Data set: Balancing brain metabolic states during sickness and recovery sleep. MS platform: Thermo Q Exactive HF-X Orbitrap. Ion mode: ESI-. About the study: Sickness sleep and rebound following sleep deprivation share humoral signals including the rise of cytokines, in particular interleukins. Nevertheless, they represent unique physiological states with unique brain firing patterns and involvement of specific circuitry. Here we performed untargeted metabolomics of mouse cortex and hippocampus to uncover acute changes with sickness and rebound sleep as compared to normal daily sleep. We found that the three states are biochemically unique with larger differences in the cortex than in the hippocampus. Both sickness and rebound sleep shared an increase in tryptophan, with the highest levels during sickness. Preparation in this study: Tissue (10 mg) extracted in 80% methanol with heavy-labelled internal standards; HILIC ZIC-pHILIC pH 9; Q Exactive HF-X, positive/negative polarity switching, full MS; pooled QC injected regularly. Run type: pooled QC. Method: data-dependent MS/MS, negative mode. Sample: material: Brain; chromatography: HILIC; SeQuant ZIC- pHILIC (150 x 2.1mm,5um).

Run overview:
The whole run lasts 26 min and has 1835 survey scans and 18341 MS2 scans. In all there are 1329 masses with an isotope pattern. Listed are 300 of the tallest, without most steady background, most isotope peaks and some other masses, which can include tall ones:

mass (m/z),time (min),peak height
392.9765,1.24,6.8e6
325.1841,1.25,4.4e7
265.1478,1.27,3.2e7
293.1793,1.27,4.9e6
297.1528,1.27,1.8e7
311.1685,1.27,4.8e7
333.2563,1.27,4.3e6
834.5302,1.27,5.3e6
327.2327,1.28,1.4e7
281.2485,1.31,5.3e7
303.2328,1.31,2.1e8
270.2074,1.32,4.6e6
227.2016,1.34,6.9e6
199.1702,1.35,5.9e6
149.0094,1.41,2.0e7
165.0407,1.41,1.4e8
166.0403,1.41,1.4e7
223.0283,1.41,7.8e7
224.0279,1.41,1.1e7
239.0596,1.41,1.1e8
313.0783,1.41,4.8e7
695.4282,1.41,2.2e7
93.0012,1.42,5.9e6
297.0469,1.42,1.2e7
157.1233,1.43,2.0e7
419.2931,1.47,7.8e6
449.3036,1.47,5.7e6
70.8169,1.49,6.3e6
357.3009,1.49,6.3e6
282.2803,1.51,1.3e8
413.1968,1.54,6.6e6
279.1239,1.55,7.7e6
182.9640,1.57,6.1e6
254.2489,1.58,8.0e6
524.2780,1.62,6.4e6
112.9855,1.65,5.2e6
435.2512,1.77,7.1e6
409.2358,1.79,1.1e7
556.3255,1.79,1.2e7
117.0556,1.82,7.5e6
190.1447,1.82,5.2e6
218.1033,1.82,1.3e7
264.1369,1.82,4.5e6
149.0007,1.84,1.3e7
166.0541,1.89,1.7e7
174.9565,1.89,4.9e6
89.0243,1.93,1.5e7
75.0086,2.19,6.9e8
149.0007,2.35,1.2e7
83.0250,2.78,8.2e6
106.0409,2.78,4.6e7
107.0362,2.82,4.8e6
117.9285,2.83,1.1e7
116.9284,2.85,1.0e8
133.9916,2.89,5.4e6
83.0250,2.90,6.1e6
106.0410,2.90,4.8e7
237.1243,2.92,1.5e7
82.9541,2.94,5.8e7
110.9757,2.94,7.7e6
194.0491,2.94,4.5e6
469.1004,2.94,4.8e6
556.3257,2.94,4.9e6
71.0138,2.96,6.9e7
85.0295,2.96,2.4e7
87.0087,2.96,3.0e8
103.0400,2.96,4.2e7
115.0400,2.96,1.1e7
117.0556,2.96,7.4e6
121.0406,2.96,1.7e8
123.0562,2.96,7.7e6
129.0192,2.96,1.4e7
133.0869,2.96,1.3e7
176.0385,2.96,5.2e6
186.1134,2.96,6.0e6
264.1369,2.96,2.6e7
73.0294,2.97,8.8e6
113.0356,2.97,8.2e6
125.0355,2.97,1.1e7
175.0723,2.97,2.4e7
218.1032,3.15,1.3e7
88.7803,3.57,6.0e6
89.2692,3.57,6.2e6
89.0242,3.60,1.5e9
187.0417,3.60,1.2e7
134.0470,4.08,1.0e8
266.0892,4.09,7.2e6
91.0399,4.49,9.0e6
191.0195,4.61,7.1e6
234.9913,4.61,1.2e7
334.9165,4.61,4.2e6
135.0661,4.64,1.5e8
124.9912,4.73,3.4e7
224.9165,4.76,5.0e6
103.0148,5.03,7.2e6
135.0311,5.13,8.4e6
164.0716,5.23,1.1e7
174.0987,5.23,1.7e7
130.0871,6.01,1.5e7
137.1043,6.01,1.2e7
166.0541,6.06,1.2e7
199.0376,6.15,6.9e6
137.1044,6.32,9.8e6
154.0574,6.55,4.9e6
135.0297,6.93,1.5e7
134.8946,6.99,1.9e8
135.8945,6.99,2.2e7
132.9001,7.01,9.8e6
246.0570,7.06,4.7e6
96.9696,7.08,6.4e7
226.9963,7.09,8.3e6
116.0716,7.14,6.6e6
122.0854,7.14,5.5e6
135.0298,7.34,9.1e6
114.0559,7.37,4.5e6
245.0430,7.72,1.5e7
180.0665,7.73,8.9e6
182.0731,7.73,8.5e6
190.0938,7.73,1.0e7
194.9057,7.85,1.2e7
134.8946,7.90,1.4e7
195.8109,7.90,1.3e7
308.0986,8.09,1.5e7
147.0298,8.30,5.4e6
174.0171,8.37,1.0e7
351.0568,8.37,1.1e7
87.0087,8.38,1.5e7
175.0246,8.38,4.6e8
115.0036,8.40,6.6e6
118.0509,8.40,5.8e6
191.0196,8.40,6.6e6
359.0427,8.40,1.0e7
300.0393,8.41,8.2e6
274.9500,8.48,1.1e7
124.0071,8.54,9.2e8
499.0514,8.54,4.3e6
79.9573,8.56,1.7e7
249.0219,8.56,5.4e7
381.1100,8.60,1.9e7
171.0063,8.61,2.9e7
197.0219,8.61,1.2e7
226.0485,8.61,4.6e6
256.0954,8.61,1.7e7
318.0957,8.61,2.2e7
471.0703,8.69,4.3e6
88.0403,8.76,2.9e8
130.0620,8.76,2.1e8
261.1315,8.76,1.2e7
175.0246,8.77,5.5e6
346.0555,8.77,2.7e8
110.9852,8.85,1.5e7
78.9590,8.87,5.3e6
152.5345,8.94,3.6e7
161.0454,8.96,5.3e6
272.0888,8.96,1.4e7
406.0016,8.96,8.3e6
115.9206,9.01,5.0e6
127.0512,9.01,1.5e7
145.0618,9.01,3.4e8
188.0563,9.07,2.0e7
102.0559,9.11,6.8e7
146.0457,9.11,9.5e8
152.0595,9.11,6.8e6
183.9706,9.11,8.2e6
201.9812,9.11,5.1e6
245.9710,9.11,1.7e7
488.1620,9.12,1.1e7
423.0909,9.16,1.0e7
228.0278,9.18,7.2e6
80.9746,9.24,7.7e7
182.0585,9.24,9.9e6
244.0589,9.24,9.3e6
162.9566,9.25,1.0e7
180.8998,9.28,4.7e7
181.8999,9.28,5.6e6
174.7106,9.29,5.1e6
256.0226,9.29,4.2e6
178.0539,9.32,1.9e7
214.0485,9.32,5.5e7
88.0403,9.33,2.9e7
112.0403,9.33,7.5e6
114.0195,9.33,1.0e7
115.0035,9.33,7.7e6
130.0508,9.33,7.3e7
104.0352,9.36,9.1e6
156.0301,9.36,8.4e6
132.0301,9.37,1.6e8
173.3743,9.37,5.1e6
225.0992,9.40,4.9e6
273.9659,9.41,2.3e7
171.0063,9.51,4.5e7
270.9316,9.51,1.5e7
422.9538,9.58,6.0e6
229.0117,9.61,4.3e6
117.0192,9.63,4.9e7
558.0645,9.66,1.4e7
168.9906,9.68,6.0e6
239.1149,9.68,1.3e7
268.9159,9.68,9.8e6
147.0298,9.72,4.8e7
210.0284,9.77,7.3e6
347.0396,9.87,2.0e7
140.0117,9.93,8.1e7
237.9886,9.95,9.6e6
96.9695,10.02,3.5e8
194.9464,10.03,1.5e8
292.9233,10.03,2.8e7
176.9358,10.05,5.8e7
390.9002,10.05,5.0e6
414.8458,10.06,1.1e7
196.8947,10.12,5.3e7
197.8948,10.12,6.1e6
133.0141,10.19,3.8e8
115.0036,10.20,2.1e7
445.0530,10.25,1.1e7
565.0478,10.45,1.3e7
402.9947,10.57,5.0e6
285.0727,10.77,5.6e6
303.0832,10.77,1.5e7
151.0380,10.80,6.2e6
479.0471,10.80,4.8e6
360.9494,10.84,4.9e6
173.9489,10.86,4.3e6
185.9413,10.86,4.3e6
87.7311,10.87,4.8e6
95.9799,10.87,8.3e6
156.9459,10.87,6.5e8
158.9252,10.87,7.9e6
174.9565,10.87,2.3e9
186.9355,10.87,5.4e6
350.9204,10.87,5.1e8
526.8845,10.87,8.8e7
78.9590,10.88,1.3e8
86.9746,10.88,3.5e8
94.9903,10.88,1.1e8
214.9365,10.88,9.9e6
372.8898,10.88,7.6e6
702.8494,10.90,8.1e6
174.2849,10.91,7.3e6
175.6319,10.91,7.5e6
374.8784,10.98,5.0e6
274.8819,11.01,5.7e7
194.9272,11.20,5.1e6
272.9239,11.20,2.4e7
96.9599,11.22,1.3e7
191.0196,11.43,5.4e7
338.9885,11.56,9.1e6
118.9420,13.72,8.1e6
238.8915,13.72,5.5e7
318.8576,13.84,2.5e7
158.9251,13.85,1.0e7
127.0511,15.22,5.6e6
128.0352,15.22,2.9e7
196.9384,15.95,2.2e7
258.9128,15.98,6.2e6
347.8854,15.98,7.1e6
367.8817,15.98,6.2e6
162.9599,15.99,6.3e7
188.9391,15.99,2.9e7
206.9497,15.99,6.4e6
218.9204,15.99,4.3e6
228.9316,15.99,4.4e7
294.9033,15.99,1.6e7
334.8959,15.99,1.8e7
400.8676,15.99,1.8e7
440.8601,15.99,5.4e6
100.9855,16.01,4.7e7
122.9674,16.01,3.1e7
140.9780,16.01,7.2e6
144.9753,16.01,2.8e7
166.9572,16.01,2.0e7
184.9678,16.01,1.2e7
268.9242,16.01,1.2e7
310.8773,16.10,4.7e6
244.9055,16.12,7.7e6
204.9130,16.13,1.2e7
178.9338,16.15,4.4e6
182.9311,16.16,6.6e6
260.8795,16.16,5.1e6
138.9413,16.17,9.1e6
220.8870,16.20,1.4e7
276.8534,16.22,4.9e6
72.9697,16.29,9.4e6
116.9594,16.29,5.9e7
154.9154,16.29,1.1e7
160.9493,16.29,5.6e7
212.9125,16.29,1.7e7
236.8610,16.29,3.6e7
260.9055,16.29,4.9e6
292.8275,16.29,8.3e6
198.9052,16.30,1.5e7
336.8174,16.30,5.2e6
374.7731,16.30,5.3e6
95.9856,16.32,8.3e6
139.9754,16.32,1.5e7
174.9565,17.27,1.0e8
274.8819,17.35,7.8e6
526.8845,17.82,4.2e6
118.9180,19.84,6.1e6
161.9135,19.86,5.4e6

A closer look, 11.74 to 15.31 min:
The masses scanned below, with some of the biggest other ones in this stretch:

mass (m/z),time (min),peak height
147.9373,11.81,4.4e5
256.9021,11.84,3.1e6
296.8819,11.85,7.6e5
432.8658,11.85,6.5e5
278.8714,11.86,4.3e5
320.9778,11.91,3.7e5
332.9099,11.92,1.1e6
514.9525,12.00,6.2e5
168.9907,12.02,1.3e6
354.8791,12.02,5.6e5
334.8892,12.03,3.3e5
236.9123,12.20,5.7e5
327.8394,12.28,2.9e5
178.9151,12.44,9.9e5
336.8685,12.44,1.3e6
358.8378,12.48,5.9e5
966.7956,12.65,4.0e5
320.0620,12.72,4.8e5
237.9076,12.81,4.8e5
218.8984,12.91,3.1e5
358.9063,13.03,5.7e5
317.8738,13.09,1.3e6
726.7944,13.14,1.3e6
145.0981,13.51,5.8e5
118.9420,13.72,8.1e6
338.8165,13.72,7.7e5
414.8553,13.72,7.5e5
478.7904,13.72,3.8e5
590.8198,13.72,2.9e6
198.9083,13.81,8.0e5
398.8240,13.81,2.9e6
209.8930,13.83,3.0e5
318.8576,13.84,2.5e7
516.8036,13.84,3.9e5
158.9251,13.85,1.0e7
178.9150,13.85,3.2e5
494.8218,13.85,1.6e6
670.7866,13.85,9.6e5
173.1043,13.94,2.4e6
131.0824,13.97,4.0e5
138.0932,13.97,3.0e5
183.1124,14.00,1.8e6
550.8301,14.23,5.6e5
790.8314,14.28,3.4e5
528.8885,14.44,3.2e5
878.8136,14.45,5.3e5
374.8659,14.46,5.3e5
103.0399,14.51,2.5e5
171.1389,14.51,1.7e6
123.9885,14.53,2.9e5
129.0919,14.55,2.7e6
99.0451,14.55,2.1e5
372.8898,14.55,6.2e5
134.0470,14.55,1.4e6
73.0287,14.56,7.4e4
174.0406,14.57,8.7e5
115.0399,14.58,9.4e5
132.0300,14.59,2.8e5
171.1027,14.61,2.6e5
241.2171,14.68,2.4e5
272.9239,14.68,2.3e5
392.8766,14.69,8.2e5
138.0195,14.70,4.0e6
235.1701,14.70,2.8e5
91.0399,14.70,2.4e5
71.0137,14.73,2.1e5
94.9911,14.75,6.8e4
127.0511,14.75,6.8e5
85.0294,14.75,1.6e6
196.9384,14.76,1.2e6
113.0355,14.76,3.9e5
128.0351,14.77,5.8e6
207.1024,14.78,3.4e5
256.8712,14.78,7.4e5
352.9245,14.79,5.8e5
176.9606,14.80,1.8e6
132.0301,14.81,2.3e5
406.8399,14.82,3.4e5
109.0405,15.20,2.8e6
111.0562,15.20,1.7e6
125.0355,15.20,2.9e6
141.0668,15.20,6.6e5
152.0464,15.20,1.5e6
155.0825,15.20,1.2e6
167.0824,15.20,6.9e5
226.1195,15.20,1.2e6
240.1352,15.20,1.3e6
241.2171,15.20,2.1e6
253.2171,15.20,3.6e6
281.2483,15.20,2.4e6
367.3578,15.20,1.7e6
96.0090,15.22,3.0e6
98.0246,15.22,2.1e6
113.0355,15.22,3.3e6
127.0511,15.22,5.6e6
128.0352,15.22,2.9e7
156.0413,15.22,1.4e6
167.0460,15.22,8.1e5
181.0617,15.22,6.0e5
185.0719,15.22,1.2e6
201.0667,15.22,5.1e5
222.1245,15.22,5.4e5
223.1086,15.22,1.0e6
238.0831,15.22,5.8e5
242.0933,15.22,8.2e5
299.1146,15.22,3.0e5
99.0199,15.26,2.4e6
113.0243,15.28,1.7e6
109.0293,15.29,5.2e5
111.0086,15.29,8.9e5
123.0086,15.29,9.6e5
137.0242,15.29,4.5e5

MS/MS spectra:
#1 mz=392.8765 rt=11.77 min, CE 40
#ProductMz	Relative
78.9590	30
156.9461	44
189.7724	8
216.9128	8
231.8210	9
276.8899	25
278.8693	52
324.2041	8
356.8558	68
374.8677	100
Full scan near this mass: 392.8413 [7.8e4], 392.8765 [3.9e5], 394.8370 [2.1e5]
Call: Likely inorganic or metal-containing ion.

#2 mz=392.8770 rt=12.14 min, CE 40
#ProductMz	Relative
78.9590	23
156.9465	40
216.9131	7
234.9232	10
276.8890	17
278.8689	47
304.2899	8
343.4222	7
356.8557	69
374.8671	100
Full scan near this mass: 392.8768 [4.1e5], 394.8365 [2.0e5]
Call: Likely inorganic or metal-containing ion.

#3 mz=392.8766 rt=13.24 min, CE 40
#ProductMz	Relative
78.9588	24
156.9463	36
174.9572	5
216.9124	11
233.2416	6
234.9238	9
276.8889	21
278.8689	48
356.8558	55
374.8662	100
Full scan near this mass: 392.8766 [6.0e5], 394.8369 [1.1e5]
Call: Likely inorganic or metal-containing ion.

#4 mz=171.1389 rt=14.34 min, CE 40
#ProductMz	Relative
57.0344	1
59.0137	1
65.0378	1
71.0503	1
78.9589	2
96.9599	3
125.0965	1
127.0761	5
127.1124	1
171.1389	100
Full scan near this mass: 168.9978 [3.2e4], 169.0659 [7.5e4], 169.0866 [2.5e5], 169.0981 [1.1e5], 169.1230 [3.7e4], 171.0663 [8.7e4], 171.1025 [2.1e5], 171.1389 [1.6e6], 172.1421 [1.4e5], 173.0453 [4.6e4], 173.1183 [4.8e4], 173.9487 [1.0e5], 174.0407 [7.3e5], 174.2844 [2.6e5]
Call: C10H19O2-; most likely C10H20O2 as [M-H]-. No structure assigned.
Peak assignments: m/z 171.1389 C10H19O2- (precursor); m/z 127.1124 C8H15O-; m/z 127.0761 C7H11O2-; m/z 125.0965 C8H13O-; m/z 71.0503 C4H7O-; m/z 59.0137 C2H3O2-; m/z 57.0344 C3H5O-

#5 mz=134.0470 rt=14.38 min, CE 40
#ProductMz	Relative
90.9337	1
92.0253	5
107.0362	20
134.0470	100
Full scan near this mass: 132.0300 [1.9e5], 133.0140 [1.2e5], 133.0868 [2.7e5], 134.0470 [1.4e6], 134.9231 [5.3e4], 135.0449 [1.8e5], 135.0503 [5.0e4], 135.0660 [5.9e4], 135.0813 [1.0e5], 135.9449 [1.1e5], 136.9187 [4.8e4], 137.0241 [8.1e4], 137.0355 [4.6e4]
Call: The ion is C5H4N5-.
Peak assignments: m/z 134.0470 C5H4N5- (precursor); m/z 107.0362 C4H3N4-; m/z 92.0253 C4H2N3-

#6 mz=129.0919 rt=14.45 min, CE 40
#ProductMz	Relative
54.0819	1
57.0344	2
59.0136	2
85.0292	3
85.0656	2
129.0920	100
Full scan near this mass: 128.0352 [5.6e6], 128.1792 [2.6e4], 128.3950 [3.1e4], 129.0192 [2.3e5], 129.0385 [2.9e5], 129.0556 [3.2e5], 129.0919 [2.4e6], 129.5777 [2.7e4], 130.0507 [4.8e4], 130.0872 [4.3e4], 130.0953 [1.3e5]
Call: C7H13O2-; most likely C7H14O2 as [M-H]-. No structure assigned. Class: Fatty Acyls.
Peak assignments: m/z 129.0920 C7H13O2- (precursor); m/z 85.0656 C5H9O-; m/z 85.0292 C4H5O2-; m/z 59.0136 C2H3O2-; m/z 57.0344 C3H5O-
Structure candidates for C7H14O2 [M-H]-, most likely first: 2,2-Dimethylpentanoic acid, CCCC(C)(C)C(=O)O 0.16; 2-Ethyl-2-methylbutanoic acid, CCC(C)(CC)C(=O)O 0.09; 3,4-dimethyl valeric acid, CC(C)C(C)CC(=O)O 0.07; CCCC(C)CC(=O)O 0.05; 2,2,3-trimethylbutanoic acid, CC(C)C(C)(C)C(=O)O 0.05; other 0.58

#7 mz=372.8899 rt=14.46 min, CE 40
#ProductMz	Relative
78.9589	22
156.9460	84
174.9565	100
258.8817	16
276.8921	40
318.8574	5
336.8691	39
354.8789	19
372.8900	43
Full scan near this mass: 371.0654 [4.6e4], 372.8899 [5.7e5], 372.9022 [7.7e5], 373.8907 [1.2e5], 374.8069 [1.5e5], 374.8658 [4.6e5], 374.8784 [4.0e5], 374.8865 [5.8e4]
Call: Likely inorganic or metal-containing ion. The spectrum may be mixed.

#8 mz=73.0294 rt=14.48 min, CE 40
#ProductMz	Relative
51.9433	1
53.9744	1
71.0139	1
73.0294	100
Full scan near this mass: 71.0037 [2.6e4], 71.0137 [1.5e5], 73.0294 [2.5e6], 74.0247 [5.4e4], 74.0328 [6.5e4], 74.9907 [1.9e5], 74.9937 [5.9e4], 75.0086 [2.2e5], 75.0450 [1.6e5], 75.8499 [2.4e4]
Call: C3H5O2-; most likely C3H6O2 as [M-H]-. No structure assigned.

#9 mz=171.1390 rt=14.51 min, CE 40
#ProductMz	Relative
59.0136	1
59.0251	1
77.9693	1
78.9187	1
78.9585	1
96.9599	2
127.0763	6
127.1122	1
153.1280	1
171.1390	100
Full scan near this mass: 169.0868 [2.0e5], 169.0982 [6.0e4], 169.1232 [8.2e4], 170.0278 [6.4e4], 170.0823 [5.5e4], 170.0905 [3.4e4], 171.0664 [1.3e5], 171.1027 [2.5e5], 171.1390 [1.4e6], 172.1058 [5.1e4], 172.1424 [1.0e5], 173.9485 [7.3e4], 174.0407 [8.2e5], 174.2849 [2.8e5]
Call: C10H19O2-; most likely C10H20O2 as [M-H]-. No structure assigned.
Peak assignments: m/z 171.1390 C10H19O2- (precursor); m/z 153.1280 C10H17O-; m/z 127.1122 C8H15O-; m/z 127.0763 C7H11O2-; m/z 59.0136 C2H3O2-

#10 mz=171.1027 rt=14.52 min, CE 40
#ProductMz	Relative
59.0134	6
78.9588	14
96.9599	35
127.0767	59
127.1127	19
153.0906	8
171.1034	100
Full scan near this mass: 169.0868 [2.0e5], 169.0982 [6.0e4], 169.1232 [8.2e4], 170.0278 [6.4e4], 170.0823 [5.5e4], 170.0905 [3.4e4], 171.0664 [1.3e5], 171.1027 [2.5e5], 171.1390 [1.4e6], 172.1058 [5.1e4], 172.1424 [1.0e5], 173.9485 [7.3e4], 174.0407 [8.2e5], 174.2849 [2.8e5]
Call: The ion is C9H15O3-.
Peak assignments: m/z 171.1034 C9H15O3- (precursor); m/z 127.1127 C8H15O-; m/z 127.0767 C7H11O2-; m/z 59.0134 C2H3O2-

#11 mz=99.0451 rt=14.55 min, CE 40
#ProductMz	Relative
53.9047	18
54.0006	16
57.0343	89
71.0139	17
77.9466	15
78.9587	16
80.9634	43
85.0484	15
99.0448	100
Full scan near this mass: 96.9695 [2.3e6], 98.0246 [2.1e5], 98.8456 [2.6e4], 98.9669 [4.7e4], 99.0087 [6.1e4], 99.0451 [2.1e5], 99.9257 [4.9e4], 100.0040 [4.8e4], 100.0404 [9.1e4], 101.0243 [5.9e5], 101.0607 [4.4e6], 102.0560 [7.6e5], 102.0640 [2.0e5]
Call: The ion is C5H7O2-. This scan alone may not settle the call.

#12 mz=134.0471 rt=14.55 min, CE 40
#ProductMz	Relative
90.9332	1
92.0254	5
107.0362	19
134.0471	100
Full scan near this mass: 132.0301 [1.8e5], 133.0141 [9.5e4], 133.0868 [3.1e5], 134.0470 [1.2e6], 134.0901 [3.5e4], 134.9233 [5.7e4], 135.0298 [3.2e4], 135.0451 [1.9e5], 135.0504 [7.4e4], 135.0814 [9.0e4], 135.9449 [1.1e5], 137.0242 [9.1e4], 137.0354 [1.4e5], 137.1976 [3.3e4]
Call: The ion is C5H4N5-.
Peak assignments: m/z 134.0471 C5H4N5- (precursor); m/z 107.0362 C4H3N4-; m/z 92.0254 C4H2N3-

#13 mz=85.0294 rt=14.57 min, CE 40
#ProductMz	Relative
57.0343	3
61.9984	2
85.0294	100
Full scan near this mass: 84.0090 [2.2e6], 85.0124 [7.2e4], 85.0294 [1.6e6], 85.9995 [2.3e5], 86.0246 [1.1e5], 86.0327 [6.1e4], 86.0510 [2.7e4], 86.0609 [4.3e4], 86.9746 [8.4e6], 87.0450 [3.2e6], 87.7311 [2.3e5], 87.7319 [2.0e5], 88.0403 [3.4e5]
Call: The ion is C4H5O2-. Another ion of the same compound would help confirm this.
Peak assignments: m/z 85.0294 C4H5O2- (precursor); m/z 57.0343 C3H5O-

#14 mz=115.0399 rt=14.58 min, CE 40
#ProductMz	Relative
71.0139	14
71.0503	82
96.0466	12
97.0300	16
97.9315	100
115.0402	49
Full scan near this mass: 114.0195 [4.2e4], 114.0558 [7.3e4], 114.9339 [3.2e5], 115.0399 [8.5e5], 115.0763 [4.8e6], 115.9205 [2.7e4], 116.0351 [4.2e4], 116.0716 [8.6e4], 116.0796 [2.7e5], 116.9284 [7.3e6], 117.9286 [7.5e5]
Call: C5H7O3-; most likely C5H8O3 as [M-H]-. No structure assigned. The spectrum may be mixed.

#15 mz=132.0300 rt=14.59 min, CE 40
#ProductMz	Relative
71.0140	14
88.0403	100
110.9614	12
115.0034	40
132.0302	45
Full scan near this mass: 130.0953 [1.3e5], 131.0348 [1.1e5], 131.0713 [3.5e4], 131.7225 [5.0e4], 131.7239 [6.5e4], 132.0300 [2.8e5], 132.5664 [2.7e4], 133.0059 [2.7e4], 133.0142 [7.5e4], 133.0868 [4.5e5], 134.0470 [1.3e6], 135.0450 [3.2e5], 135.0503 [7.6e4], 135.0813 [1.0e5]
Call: The ion is C4H6NO4-. Class: Carboxylic acids and derivatives.
Peak assignments: m/z 132.0302 C4H6NO4- (precursor); m/z 115.0034 C4H3O4-; m/z 88.0403 C3H6NO2-; m/z 71.0140 C3H3O2-

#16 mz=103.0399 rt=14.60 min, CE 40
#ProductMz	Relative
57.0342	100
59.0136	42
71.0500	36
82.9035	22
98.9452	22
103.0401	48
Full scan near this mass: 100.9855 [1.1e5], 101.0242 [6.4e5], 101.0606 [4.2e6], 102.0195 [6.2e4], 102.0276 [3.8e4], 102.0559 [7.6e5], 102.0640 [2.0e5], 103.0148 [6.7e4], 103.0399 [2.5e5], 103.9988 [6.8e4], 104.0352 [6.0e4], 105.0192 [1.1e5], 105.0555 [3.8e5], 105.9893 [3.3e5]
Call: The ion is C4H7O3-.
Peak assignments: m/z 103.0401 C4H7O3- (precursor); m/z 59.0136 C2H3O2-; m/z 57.0342 C3H5O-

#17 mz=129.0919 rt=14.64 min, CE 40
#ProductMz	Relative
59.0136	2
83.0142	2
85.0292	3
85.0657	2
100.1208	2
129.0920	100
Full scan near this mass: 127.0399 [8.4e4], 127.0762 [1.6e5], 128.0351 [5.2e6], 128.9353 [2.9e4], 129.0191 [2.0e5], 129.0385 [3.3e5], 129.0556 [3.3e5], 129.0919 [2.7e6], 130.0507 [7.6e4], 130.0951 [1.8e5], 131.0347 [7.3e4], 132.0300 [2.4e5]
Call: C7H13O2-; most likely C7H14O2 as [M-H]-. No structure assigned.
Peak assignments: m/z 129.0920 C7H13O2- (precursor); m/z 85.0657 C5H9O-; m/z 85.0292 C4H5O2-; m/z 59.0136 C2H3O2-
Structure candidates for C7H14O2 [M-H]-, most likely first: pentyl acetate, CCCCCOC(C)=O 0.32; other 0.68

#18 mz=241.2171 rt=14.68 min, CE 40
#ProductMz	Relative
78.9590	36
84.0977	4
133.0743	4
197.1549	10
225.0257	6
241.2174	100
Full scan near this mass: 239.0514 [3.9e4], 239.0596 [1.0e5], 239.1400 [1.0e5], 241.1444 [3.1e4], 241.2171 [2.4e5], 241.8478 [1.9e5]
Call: The ion is C15H29O2-.

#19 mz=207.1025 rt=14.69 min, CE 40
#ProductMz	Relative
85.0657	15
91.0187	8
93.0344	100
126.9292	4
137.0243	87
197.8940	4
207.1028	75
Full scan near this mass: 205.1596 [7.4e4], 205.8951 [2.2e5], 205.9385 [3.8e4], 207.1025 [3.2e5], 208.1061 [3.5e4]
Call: C12H15O3-; most likely C12H16O3 as [M-H]-. No structure assigned. Class: Benzene and substituted derivatives.
Peak assignments: m/z 207.1028 C12H15O3- (precursor); m/z 137.0243 C7H5O3-; m/z 93.0344 C6H5O-; m/z 85.0657 C5H9O-
Structure candidates for C12H16O3 [M-H]-, most likely first: Isoamyl salicylate, CC(C)CCOC(=O)c1ccccc1O 0.32; Amyl salicylate, CCCCCOC(=O)c1ccccc1O 0.21; 2-methylbutyl 2-hydroxybenzoate, CCC(C)COC(=O)c1ccccc1O 0.04; other 0.43

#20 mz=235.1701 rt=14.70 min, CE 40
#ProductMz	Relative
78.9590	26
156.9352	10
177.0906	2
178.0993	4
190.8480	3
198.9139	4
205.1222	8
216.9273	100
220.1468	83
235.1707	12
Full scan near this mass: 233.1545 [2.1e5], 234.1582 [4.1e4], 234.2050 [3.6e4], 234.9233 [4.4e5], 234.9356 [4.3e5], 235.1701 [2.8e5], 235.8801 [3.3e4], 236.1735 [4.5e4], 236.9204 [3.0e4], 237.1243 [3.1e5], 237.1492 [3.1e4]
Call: C15H23O2-; most likely C15H24O2 as [M-H]-. No structure assigned. The spectrum may be mixed.

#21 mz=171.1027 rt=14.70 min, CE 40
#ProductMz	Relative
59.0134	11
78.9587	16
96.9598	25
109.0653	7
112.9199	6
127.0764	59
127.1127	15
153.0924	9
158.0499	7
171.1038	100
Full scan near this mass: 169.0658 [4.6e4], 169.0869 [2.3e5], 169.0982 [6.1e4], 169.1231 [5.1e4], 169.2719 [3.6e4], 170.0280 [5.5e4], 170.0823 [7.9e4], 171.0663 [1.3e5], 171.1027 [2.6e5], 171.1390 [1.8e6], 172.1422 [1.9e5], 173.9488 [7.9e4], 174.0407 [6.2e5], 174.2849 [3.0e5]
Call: The ion is C9H15O3-.
Peak assignments: m/z 171.1038 C9H15O3- (precursor); m/z 153.0924 C9H13O2-; m/z 127.1127 C8H15O-; m/z 127.0764 C7H11O2-; m/z 109.0653 C7H9O-; m/z 59.0134 C2H3O2-

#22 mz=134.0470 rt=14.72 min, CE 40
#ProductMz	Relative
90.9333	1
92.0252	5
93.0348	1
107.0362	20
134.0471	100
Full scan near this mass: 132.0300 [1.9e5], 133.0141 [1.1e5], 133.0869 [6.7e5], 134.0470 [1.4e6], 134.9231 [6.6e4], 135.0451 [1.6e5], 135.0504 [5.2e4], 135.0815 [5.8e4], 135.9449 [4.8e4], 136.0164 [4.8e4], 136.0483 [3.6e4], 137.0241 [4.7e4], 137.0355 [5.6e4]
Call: The ion is C5H4N5-.
Peak assignments: m/z 134.0471 C5H4N5- (precursor); m/z 107.0362 C4H3N4-; m/z 92.0252 C4H2N3-

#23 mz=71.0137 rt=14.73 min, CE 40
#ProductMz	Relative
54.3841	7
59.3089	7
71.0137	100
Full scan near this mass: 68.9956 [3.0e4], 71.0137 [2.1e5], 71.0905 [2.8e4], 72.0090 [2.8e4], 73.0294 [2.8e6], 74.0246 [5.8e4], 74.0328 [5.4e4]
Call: The ion is C3H3O2-. May be an in-source fragment.

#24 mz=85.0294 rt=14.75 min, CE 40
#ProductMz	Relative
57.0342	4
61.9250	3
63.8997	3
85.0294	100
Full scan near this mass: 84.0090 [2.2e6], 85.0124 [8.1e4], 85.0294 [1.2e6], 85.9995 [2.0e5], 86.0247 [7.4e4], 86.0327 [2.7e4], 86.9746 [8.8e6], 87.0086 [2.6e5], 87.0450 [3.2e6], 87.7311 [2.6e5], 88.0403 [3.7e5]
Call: The ion is C4H5O2-. May be an in-source fragment.

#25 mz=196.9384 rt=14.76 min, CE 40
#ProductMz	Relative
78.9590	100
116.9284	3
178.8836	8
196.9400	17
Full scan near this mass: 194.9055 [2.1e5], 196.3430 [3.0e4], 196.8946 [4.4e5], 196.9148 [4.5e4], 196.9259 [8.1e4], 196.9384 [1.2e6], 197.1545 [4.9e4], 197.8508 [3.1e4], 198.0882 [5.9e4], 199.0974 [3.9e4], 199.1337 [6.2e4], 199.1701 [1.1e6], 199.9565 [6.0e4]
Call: Likely Medronic acid, O=P(O)(O)CP(=O)(O)O (CH6O6P2, [M+Na-2H]-). Class: Organic phosphonic acids and derivatives. Another ion of the same compound would help confirm this.
Peak assignments: m/z 196.9400 CH4NaO6P2- (precursor); m/z 78.9590 O3P- metaphosphate

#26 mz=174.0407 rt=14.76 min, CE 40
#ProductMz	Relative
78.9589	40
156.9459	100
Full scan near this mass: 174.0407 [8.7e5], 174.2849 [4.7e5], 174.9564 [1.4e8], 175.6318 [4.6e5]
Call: Tentative composition C6H8NO5-. Some main peaks are unassigned, so the spectrum may be mixed.

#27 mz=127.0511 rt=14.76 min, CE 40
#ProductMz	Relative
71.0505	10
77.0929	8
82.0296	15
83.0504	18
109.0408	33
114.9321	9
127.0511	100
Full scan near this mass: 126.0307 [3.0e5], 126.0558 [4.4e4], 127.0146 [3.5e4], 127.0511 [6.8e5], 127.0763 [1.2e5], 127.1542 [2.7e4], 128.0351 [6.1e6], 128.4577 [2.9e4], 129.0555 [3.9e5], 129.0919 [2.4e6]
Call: [M-H]- of C5H8N2O2; best candidate, uncertain: Pyroglutamic acid amide, NC(=O)C1CCC(=O)N1.
Peak assignments: m/z 127.0511 C5H7N2O2- (precursor); m/z 109.0408 C5H5N2O-; m/z 82.0296 C4H4NO-; m/z 71.0505 C4H7O-
Structure candidates for C5H8N2O2 [M-H]-, most likely first: Pyroglutamic acid amide, NC(=O)C1CCC(=O)N1 0.57; 2-hydroxy-5-methyl-2,3-dihydro-1H-pyrimidin-4-one, CC1=CNC(O)NC1=O 0.07; other 0.36

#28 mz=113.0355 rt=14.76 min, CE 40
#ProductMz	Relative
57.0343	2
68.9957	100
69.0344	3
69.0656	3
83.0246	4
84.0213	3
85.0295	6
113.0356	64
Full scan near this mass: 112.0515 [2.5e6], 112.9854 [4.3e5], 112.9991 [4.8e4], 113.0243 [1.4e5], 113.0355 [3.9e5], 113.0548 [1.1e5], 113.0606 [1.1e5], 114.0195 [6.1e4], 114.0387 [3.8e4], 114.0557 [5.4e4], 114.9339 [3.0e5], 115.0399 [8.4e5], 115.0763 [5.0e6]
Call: C4H5N2O2-; most likely C4H6N2O2 as [M-H]-. No structure assigned. Some main peaks are unassigned, so the spectrum may be mixed. The spectrum may be mixed.

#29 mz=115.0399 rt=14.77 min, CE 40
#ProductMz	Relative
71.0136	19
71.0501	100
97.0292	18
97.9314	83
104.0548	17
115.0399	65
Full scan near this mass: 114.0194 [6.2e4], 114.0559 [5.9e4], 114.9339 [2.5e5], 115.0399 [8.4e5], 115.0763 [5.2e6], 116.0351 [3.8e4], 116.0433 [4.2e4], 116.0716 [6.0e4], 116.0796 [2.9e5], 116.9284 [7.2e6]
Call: C5H7O3-; most likely C5H8O3 as [M-H]-. No structure assigned.
Peak assignments: m/z 115.0399 C5H7O3- (precursor); m/z 97.0292 C5H5O2-; m/z 71.0501 C4H7O-; m/z 71.0136 C3H3O2-

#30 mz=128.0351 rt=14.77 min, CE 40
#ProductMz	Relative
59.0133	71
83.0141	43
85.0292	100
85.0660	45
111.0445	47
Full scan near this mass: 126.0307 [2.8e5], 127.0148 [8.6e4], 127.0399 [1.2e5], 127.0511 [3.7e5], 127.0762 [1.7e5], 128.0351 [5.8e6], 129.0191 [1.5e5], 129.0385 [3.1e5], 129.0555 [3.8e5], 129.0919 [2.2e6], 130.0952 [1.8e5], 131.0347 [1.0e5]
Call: The ion is C5H6NO3-.
Peak assignments: m/z 85.0292 C4H5O2-; m/z 83.0141 C4H3O2-; m/z 59.0133 C2H3O2-

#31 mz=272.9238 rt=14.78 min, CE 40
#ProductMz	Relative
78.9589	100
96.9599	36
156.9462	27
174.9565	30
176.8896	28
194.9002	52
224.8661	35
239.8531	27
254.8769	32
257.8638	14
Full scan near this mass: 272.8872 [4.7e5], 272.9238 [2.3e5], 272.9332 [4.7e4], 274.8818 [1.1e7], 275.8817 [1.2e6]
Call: Likely inorganic or metal-containing ion. The spectrum may be mixed.

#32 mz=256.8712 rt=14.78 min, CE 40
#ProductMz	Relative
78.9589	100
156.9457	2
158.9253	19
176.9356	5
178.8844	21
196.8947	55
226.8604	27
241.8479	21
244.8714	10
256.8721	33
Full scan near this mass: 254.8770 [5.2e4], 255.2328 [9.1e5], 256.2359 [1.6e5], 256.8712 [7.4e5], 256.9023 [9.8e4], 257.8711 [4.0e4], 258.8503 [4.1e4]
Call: Likely inorganic or metal-containing ion.

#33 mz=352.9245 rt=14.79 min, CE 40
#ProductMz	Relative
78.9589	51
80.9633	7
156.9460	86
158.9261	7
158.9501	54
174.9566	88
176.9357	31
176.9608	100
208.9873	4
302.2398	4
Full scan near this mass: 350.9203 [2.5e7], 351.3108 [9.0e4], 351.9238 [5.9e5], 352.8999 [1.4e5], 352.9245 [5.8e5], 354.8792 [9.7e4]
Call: Likely inorganic or metal-containing ion.

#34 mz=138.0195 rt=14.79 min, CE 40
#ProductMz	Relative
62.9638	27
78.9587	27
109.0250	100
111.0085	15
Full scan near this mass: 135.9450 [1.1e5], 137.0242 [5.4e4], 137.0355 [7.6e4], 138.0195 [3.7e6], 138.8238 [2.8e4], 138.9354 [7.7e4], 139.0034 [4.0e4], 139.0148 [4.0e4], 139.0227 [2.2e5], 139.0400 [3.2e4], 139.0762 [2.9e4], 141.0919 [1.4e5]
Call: C6H4NO3-; most likely C6H5NO3 as [M-H]-. No structure assigned. Some main peaks are unassigned, so the spectrum may be mixed.

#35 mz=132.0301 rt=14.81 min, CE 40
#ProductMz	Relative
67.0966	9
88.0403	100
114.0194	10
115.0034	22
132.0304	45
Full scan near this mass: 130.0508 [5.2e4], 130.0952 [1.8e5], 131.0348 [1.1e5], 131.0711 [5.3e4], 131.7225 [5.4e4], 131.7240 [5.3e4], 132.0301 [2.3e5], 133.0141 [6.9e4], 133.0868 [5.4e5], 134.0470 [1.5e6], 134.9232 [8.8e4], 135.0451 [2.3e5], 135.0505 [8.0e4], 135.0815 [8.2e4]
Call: The ion is C4H6NO4-. Class: Carboxylic acids and derivatives.
Peak assignments: m/z 132.0304 C4H6NO4- (precursor); m/z 115.0034 C4H3O4-; m/z 114.0194 C4H4NO3-; m/z 88.0403 C3H6NO2-

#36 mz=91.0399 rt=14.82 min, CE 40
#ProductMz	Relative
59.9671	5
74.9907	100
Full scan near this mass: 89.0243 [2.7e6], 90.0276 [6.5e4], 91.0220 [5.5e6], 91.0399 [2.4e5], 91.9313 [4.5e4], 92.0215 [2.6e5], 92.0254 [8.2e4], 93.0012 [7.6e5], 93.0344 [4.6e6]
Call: C3H7O3-; most likely C3H8O3 as [M-H]-. No structure assigned. Some main peaks are unassigned, so the spectrum may be mixed. The spectrum may be mixed.

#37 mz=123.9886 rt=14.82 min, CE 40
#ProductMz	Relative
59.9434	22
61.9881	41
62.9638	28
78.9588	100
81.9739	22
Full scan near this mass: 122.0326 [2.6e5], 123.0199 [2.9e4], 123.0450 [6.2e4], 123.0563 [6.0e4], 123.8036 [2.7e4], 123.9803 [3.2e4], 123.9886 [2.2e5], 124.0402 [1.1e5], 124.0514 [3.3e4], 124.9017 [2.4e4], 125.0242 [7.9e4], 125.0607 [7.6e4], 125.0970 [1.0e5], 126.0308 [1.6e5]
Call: Likely inorganic or metal-containing ion.

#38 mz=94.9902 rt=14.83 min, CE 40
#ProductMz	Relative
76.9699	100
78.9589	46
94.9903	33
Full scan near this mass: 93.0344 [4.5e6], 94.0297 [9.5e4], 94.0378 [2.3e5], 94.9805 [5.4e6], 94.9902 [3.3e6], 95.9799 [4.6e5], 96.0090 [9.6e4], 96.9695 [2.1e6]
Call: Tentative composition CH4O3P-. The spectrum may be mixed.

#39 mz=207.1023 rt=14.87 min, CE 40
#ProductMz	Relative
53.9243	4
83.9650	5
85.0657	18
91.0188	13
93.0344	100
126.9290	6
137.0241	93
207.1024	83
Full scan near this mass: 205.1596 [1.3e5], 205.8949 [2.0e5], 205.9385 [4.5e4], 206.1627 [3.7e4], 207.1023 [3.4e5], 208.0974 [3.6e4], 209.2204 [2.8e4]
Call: C12H15O3-; most likely C12H16O3 as [M-H]-. No structure assigned. Class: Benzene and substituted derivatives.
Peak assignments: m/z 207.1024 C12H15O3- (precursor); m/z 137.0241 C7H5O3-; m/z 93.0344 C6H5O-; m/z 85.0657 C5H9O-
Structure candidates for C12H16O3 [M-H]-, most likely first: Isoamyl salicylate, CC(C)CCOC(=O)c1ccccc1O 0.32; Amyl salicylate, CCCCCOC(=O)c1ccccc1O 0.21; 2-methylbutyl 2-hydroxybenzoate, CCC(C)COC(=O)c1ccccc1O 0.04; other 0.43

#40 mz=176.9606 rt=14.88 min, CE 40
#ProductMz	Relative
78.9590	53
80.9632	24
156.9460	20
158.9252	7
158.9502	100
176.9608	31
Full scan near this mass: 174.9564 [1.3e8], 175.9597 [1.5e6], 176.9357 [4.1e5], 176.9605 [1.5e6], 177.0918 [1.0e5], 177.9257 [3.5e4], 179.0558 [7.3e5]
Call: Likely inorganic or metal-containing ion.

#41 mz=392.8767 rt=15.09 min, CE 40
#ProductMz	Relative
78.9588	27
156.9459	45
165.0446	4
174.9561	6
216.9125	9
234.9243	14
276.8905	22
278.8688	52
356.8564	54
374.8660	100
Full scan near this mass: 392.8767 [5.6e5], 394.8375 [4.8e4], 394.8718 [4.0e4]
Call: Likely inorganic or metal-containing ion.

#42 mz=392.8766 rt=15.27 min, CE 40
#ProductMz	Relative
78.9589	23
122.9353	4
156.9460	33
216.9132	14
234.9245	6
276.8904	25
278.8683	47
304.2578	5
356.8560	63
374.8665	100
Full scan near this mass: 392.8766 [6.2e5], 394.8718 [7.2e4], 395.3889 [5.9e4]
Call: Likely inorganic or metal-containing ion.

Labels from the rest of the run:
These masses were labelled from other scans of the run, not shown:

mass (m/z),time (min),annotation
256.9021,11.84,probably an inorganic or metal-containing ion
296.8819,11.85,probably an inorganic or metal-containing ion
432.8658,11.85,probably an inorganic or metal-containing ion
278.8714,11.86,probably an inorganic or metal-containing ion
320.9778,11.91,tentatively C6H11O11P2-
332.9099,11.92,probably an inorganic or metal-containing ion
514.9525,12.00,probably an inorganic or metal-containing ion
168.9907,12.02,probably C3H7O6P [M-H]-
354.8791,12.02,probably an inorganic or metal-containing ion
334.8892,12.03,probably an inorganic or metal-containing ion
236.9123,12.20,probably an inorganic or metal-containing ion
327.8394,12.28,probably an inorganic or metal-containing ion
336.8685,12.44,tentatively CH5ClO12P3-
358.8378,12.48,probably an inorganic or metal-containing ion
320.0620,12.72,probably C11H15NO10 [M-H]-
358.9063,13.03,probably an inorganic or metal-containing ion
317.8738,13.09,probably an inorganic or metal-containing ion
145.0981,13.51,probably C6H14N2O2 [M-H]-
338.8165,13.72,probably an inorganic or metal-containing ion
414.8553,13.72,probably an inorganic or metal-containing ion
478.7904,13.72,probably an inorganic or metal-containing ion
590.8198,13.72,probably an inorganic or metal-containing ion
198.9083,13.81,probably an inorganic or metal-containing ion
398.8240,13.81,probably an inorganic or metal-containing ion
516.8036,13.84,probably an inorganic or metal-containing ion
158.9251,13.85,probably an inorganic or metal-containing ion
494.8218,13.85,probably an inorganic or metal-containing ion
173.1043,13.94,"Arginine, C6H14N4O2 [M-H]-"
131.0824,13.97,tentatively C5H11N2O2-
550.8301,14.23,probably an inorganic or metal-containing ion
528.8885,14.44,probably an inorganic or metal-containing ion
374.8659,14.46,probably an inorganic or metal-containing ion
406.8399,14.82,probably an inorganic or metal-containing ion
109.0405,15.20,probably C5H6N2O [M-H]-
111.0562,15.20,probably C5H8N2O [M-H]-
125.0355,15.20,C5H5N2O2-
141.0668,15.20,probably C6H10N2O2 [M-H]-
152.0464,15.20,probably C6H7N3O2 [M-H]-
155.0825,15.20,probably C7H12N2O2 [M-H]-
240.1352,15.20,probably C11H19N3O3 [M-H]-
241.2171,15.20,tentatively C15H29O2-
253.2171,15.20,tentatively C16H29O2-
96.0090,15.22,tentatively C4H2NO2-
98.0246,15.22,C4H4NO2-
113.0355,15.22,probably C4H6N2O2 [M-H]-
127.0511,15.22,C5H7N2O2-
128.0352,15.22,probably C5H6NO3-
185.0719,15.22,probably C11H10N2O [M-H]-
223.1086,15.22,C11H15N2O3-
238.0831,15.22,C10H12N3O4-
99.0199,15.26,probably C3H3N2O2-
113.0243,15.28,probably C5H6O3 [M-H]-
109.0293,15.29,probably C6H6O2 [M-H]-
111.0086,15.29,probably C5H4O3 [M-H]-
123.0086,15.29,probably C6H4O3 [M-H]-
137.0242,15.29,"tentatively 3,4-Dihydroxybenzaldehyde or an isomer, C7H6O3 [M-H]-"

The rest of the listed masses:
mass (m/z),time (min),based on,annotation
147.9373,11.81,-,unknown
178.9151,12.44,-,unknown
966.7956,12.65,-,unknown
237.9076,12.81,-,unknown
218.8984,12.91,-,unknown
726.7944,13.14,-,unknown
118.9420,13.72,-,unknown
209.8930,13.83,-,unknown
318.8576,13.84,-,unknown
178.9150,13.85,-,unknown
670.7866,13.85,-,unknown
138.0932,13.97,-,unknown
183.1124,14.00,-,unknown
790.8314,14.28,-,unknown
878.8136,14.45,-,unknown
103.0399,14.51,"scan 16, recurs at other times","C4H7O3- (perhaps background, or a peak's tail)"
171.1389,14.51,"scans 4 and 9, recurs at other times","probably C10H20O2 [M-H]- (perhaps background, or a peak's tail)"
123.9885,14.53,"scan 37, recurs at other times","probably an inorganic or metal-containing ion (perhaps background, or a peak's tail)"
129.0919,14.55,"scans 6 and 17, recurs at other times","probably C7H14O2 [M-H]- (perhaps background, or a peak's tail)"
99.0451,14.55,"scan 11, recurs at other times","probably C5H7O2- (perhaps background, or a peak's tail)"
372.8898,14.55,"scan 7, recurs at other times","probably an inorganic or metal-containing ion (perhaps background, or a peak's tail)"
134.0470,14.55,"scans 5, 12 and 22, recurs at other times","C5H4N5- (perhaps background, or a peak's tail)"
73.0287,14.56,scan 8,probably C3H6O2 [M-H]-
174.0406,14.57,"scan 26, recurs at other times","tentatively C6H8NO5- (the spectrum may be mixed) (perhaps background, or a peak's tail)"
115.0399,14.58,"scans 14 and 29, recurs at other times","probably C5H8O3 [M-H]- (the spectrum may be mixed) (perhaps background, or a peak's tail)"
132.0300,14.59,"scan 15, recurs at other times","C4H6NO4- (perhaps background, or a peak's tail)"
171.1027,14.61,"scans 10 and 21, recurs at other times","C9H15O3- (perhaps background, or a peak's tail)"
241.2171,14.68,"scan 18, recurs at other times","probably C15H29O2- (perhaps background, or a peak's tail)"
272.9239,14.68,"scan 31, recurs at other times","probably an inorganic or metal-containing ion (perhaps background, or a peak's tail)"
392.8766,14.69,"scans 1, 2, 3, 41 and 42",probably an inorganic or metal-containing ion
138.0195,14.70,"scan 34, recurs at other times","probably C6H5NO3 [M-H]- (the spectrum may be mixed) (perhaps background, or a peak's tail)"
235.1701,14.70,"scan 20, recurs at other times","probably C15H24O2 [M-H]- (the spectrum may be mixed) (perhaps background, or a peak's tail)"
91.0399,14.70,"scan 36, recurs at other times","probably C3H8O3 [M-H]- (the spectrum may be mixed) (perhaps background, or a peak's tail)"
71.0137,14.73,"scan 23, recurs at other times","probably C3H3O2- (perhaps background, or a peak's tail)"
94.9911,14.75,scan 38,tentatively CH4O3P- (the spectrum may be mixed)
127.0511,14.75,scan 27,"tentatively Pyroglutamic acid amide, C5H8N2O2 [M-H]-"
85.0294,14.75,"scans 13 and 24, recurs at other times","probably C4H5O2- (perhaps background, or a peak's tail)"
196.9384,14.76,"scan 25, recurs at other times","likely Medronic acid, CH6O6P2 [M+Na-2H]- (perhaps background, or a peak's tail)"
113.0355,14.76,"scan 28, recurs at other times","probably C4H6N2O2 [M-H]- (the spectrum may be mixed) (perhaps background, or a peak's tail)"
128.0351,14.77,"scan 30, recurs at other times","C5H6NO3- (perhaps background, or a peak's tail)"
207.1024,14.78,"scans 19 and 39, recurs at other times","probably C12H16O3 [M-H]- (perhaps background, or a peak's tail)"
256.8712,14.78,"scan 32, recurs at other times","probably an inorganic or metal-containing ion (perhaps background, or a peak's tail)"
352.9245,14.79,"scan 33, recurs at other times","probably an inorganic or metal-containing ion (perhaps background, or a peak's tail)"
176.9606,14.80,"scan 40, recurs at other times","probably an inorganic or metal-containing ion (perhaps background, or a peak's tail)"
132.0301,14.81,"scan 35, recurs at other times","C4H6NO4- (perhaps background, or a peak's tail)"
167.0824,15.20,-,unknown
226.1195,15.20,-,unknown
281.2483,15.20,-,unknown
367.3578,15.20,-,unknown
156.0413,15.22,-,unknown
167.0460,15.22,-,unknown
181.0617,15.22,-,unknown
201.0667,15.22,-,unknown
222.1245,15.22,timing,probably [M-H-H2O]- of the molecule that gives 240.1352 (C11H19N3O3)
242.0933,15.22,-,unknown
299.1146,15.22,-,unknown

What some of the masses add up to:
- At 15.20 min, 2 masses probably come from one molecule, C11H19N3O3: 240.1352 [M-H]- and 222.1245 [M-H-H2O]-.